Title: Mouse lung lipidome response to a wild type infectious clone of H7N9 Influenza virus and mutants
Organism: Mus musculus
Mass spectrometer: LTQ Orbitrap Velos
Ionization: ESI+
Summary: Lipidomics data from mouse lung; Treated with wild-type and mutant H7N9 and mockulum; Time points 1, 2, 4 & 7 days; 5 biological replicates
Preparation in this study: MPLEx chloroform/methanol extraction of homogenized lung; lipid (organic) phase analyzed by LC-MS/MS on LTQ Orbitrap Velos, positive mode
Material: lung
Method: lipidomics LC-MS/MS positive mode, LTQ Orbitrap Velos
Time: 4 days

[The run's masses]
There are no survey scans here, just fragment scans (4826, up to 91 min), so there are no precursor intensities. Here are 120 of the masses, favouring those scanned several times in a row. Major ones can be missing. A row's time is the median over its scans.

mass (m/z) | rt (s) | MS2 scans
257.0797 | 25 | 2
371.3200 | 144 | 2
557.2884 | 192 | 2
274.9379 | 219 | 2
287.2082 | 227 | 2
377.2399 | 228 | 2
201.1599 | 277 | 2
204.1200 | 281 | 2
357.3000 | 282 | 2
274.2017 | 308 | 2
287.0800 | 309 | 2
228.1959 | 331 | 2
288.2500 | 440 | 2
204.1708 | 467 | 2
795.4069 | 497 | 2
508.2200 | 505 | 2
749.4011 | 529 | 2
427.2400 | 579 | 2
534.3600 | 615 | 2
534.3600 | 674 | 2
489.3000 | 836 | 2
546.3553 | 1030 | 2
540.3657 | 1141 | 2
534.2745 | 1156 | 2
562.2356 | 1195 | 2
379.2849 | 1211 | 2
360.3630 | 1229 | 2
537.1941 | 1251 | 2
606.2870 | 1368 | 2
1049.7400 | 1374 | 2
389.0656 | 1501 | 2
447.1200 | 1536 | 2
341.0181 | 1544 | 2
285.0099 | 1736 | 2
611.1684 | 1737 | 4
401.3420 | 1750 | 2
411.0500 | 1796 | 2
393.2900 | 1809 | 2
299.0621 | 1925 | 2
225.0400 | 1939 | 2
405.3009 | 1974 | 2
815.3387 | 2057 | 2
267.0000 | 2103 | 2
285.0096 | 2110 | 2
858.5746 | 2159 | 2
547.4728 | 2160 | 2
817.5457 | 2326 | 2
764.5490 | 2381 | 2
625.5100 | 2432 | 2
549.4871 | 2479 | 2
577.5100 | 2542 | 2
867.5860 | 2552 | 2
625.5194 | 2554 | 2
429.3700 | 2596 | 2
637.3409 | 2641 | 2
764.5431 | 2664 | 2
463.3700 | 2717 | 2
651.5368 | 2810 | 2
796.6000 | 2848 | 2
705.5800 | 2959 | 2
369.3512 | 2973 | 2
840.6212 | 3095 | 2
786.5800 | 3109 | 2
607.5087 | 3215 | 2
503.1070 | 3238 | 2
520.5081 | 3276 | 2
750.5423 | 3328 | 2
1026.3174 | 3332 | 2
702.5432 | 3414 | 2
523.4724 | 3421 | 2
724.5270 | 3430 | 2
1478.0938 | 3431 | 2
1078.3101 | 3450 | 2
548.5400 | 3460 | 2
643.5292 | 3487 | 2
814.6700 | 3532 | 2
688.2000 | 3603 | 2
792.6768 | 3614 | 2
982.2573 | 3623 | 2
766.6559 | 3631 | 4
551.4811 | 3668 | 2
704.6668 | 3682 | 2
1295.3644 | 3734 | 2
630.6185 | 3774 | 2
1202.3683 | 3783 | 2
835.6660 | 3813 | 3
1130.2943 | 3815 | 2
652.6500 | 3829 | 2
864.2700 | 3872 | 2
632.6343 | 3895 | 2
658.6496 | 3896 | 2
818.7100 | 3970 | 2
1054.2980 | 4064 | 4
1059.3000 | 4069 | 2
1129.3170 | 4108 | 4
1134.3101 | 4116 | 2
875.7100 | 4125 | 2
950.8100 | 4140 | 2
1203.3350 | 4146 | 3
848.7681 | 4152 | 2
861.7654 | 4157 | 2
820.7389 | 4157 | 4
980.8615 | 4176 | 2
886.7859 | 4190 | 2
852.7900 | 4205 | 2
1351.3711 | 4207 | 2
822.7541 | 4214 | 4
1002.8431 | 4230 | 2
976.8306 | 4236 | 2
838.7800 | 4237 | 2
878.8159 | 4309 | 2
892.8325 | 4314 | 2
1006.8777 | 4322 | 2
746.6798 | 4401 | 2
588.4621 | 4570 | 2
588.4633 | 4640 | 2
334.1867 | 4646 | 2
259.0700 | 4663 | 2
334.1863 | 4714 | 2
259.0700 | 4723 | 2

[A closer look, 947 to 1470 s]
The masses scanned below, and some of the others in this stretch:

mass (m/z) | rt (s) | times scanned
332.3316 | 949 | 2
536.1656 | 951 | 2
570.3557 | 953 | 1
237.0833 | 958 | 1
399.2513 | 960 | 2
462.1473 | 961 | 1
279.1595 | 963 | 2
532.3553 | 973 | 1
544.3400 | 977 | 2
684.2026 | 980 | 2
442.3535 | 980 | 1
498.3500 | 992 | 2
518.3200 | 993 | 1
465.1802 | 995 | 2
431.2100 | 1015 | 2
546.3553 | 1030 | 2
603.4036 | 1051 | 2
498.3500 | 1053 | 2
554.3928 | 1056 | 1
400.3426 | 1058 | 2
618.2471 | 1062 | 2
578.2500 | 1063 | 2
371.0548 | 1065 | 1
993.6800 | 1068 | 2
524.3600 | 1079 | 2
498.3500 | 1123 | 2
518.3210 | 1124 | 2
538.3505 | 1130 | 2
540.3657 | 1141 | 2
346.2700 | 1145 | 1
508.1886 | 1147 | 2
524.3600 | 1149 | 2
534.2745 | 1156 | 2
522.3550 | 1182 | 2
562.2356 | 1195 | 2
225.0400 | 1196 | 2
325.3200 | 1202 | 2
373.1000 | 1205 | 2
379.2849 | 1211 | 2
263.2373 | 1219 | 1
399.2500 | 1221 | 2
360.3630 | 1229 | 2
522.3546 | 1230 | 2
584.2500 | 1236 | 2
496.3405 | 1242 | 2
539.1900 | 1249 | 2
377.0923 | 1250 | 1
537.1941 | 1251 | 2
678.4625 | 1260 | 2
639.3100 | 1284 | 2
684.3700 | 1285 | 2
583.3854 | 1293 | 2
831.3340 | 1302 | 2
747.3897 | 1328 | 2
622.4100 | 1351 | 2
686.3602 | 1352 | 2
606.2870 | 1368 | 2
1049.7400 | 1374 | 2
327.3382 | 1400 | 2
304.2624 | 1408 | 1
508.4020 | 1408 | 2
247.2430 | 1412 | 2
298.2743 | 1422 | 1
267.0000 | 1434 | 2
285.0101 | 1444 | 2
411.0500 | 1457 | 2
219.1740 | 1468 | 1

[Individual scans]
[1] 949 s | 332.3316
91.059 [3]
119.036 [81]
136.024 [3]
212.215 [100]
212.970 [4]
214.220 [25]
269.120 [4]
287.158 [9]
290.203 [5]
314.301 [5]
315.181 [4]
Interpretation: Ion formula C23H42N+; adduct and structure open. This scan alone may not settle the call. Some main peaks are unassigned, so the spectrum may be mixed.

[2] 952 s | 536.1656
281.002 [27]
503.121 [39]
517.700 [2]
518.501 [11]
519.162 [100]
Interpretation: Reads as siloxane background ion. This scan alone may not settle the call. Estimated probability 0.93.

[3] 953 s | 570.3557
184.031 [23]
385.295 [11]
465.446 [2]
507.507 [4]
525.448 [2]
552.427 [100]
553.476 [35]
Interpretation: Ion formula C30H53NO7P+; adduct and structure open. This scan alone may not settle the call. Some main peaks are unassigned, so the spectrum may be mixed.

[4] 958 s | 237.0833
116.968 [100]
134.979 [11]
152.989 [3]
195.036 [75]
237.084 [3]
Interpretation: Reads as inorganic or metal-containing ion. Estimated probability 0.93.

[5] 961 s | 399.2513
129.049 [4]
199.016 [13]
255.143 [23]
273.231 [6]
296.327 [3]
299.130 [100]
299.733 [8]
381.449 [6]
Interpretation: Ion formula C18H40O7P+; adduct and structure open. This scan alone may not settle the call. Some main peaks are unassigned, so the spectrum may be mixed.

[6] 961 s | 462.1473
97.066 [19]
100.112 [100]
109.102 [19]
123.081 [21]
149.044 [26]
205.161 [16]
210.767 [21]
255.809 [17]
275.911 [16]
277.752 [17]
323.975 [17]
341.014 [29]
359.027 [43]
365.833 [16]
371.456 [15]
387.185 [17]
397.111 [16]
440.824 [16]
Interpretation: Reads as siloxane background ion. This scan alone may not settle the call. Estimated probability 0.93.

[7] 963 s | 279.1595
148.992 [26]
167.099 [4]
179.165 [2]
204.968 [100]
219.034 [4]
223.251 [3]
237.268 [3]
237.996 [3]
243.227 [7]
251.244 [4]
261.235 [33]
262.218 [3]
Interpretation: Ion formula C16H23O4+; adduct and structure open. This scan alone may not settle the call. Some main peaks are unassigned, so the spectrum may be mixed.

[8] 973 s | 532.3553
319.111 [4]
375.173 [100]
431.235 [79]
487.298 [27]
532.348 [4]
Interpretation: Ranked ion formulas (unconfirmed): C31H51NO4P+ 0.37. Neutral losses: C2H7N to 487.298.

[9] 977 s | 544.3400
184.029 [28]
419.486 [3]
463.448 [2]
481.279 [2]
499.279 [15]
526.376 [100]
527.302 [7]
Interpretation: Ion formula C28H51NO7P+; adduct and structure open. This scan alone may not settle the call. Some main peaks are unassigned, so the spectrum may be mixed.

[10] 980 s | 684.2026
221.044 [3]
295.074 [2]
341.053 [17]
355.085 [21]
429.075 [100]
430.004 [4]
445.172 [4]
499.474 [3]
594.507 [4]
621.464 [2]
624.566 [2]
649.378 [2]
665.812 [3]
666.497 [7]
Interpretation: Reads as siloxane background ion. This scan alone may not settle the call. Estimated probability 0.93.

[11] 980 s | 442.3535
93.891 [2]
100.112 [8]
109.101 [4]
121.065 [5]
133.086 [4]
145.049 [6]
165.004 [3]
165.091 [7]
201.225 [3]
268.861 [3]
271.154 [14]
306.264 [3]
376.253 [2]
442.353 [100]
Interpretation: Best ion formula, uncertain: C25H48NO5+. Estimated probability 0.72.
Peaks:
m/z 100.112 C6H14N+
m/z 109.101 C8H13+
m/z 121.065 C8H9O+
m/z 145.049 C6H9O4+
m/z 165.091 C10H13O2+
m/z 271.154 C14H23O5+
m/z 306.264 C16H36NO4+
m/z 442.353 C25H48NO5+ precursor

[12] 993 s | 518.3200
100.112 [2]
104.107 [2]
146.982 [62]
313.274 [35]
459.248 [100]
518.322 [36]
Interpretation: C24H50NNaO7P+; most likely C24H50NO7P as [M+Na]+. No structure assigned. Estimated probability 1.00. Class: Glycerophospholipids.
Peaks:
m/z 146.982 C2H5NaO4P+
m/z 313.274 C19H37O3+
m/z 459.248 C21H41NaO7P+ (loss of C3H9N)
m/z 518.322 C24H50NNaO7P+ precursor

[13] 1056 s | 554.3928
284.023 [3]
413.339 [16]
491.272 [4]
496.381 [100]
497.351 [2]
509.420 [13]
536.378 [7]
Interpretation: Ranked ion formulas (unconfirmed): C33H52N3O4+ 0.09.

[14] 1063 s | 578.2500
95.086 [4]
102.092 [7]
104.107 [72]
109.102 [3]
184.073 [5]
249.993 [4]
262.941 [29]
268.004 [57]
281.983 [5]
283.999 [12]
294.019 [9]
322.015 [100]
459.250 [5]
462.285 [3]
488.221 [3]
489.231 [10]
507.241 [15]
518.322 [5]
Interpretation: Small ions: 104.107 C5H14NO+, 102.092 C5H12NO+. Often a marker: 104.107 (choline); isomers are possible.

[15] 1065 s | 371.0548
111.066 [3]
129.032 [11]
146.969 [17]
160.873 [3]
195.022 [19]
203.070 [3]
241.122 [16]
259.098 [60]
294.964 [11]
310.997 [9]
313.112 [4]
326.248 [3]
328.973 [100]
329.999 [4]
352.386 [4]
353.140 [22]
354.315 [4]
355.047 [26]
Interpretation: Reads as metal adduct ion. This scan alone may not settle the call. Estimated probability 0.76.

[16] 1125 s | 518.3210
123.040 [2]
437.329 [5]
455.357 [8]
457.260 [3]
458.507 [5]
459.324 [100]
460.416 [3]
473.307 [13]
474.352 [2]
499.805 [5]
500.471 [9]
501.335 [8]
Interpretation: A weak lead: LPC 16:0, C24H50NO7P, [M+Na]+. This scan alone may not settle the call. Estimated probability 0.68.
Peaks:
m/z 459.324 C23H49NaO5P+ (loss of CHNO2)

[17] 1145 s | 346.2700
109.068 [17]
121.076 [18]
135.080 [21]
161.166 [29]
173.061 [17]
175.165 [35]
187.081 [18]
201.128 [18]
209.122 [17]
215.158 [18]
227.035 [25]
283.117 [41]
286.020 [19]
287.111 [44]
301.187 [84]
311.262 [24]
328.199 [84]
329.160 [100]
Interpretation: Small ions: 121.076 C7H9N2+.

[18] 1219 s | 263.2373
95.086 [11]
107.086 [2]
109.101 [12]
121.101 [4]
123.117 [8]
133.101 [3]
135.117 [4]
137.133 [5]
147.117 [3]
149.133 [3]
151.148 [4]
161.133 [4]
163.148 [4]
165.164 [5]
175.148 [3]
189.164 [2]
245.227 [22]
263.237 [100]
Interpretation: Ion formula C18H31O+; adduct and structure open. Estimated probability 1.00. Class: Fatty Acyls.
Peaks:
m/z 95.086 C7H11+
m/z 107.086 C8H11+
m/z 109.101 C8H13+
m/z 121.101 C9H13+
m/z 123.117 C9H15+
m/z 133.101 C10H13+
m/z 135.117 C10H15+
m/z 137.133 C10H17+
m/z 147.117 C11H15+
m/z 149.133 C11H17+
m/z 151.148 C11H19+
m/z 161.133 C12H17+
m/z 163.148 C12H19+
m/z 165.164 C12H21+ (loss of C6H10O)
m/z 175.148 C13H19+ (loss of C5H12O)
m/z 189.164 C14H21+ (loss of C4H10O)
m/z 245.227 C18H29+ (loss of H2O)
m/z 263.237 C18H31O+ precursor

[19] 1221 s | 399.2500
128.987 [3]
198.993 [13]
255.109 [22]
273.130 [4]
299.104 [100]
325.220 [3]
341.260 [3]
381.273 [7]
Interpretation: Ion formula C18H40O7P+; adduct and structure open. This scan alone may not settle the call. Some main peaks are unassigned, so the spectrum may be mixed.

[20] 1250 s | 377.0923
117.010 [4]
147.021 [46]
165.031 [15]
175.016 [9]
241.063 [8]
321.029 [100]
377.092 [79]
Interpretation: Probably not a sample metabolite as such: calcium adduct ion, CaC17H21O7+. Estimated probability 0.78.

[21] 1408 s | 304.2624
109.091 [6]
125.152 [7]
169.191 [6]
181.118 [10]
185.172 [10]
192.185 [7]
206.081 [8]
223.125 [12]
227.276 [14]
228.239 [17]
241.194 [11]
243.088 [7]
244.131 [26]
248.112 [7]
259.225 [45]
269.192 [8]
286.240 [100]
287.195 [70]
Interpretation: Best ion formula, uncertain: C18H35NNaO+. Another ion of the same compound would help confirm this. Some main peaks are unassigned, so the spectrum may be mixed.

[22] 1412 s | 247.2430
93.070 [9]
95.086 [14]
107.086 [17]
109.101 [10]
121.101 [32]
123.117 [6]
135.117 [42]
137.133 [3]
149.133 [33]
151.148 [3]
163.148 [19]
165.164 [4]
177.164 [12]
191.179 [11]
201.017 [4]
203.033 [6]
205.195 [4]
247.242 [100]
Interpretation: Ion formula C18H31+; adduct and structure open. Estimated probability 1.00.
Peaks:
m/z 93.070 C7H9+
m/z 95.086 C7H11+
m/z 107.086 C8H11+
m/z 109.101 C8H13+
m/z 121.101 C9H13+
m/z 123.117 C9H15+
m/z 135.117 C10H15+
m/z 137.133 C10H17+
m/z 149.133 C11H17+ (loss of C7H14)
m/z 151.148 C11H19+ (loss of C7H12)
m/z 163.148 C12H19+ (loss of C6H12)
m/z 165.164 C12H21+ (loss of C6H10)
m/z 177.164 C13H21+ (loss of C5H10)
m/z 191.179 C14H23+ (loss of C4H8)
m/z 205.195 C15H25+ (loss of C3H6)
m/z 247.242 C18H31+ precursor

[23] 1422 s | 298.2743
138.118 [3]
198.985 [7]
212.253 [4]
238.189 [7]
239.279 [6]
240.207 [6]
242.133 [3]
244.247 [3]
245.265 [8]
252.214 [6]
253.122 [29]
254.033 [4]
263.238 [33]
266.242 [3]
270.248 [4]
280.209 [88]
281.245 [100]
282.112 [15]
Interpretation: Ion formula C18H36NO2+; adduct and structure open.

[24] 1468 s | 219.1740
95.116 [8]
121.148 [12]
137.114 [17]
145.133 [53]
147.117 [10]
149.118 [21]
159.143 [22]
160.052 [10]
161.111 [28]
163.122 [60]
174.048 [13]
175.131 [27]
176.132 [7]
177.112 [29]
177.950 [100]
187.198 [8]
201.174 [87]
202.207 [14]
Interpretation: Small ions: 147.117 C11H15+.

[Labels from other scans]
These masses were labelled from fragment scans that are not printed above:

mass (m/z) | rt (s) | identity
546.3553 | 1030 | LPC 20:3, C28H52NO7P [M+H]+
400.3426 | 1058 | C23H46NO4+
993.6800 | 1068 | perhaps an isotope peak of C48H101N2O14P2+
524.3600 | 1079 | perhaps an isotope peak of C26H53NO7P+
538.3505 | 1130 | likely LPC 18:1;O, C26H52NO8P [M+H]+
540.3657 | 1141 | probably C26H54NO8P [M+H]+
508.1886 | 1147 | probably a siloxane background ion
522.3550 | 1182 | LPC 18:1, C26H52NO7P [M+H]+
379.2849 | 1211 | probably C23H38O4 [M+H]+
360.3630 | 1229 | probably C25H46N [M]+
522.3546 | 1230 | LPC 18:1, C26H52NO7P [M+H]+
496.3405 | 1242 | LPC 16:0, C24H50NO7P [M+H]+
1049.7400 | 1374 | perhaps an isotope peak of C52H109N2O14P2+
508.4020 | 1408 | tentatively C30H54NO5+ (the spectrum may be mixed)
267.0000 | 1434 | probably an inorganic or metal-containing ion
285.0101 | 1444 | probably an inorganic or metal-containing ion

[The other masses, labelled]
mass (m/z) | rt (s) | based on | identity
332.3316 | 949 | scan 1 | probably C23H42N+ (the spectrum may be mixed)
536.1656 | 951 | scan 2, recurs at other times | probably a siloxane background ion (perhaps background, or a peak's tail)
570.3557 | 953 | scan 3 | probably C30H53NO7P+ (the spectrum may be mixed)
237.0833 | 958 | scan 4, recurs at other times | probably an inorganic or metal-containing ion (perhaps background, or a peak's tail)
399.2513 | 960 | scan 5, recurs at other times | probably C18H40O7P+ (the spectrum may be mixed) (perhaps background, or a peak's tail)
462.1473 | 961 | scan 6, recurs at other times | probably a siloxane background ion (perhaps background, or a peak's tail)
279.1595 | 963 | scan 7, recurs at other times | probably C16H23O4+ (the spectrum may be mixed) (perhaps background, or a peak's tail)
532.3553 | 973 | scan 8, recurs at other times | no label (perhaps background, or a peak's tail)
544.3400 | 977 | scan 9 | probably C28H51NO7P+ (the spectrum may be mixed)
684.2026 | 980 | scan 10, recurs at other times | probably a siloxane background ion (perhaps background, or a peak's tail)
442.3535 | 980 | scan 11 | tentatively C25H48NO5+
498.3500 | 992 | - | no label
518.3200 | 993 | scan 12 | probably C24H50NO7P [M+Na]+
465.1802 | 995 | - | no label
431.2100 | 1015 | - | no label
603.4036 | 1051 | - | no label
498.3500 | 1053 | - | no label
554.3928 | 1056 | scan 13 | no label
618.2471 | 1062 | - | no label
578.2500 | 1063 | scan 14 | no label
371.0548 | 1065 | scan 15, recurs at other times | probably a metal adduct ion (perhaps background, or a peak's tail)
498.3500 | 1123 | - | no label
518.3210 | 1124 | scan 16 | tentatively LPC 16:0, C24H50NO7P [M+Na]+
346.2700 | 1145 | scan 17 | no label
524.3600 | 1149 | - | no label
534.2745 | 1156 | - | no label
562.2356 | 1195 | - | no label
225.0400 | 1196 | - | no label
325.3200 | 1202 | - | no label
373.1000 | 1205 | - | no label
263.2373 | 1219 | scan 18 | C18H31O+
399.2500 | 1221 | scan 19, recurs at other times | probably C18H40O7P+ (the spectrum may be mixed) (perhaps background, or a peak's tail)
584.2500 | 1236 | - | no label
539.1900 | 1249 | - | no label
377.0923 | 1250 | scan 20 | probably a calcium adduct ion
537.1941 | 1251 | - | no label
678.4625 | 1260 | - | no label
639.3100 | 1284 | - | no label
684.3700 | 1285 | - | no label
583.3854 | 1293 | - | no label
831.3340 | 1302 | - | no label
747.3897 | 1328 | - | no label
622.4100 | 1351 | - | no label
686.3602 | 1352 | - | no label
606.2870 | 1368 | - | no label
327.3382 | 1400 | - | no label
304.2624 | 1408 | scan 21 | tentatively C18H35NNaO+ (the spectrum may be mixed)
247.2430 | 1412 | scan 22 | C18H31+
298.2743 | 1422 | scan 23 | probably C18H36NO2+
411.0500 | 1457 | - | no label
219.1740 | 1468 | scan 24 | no label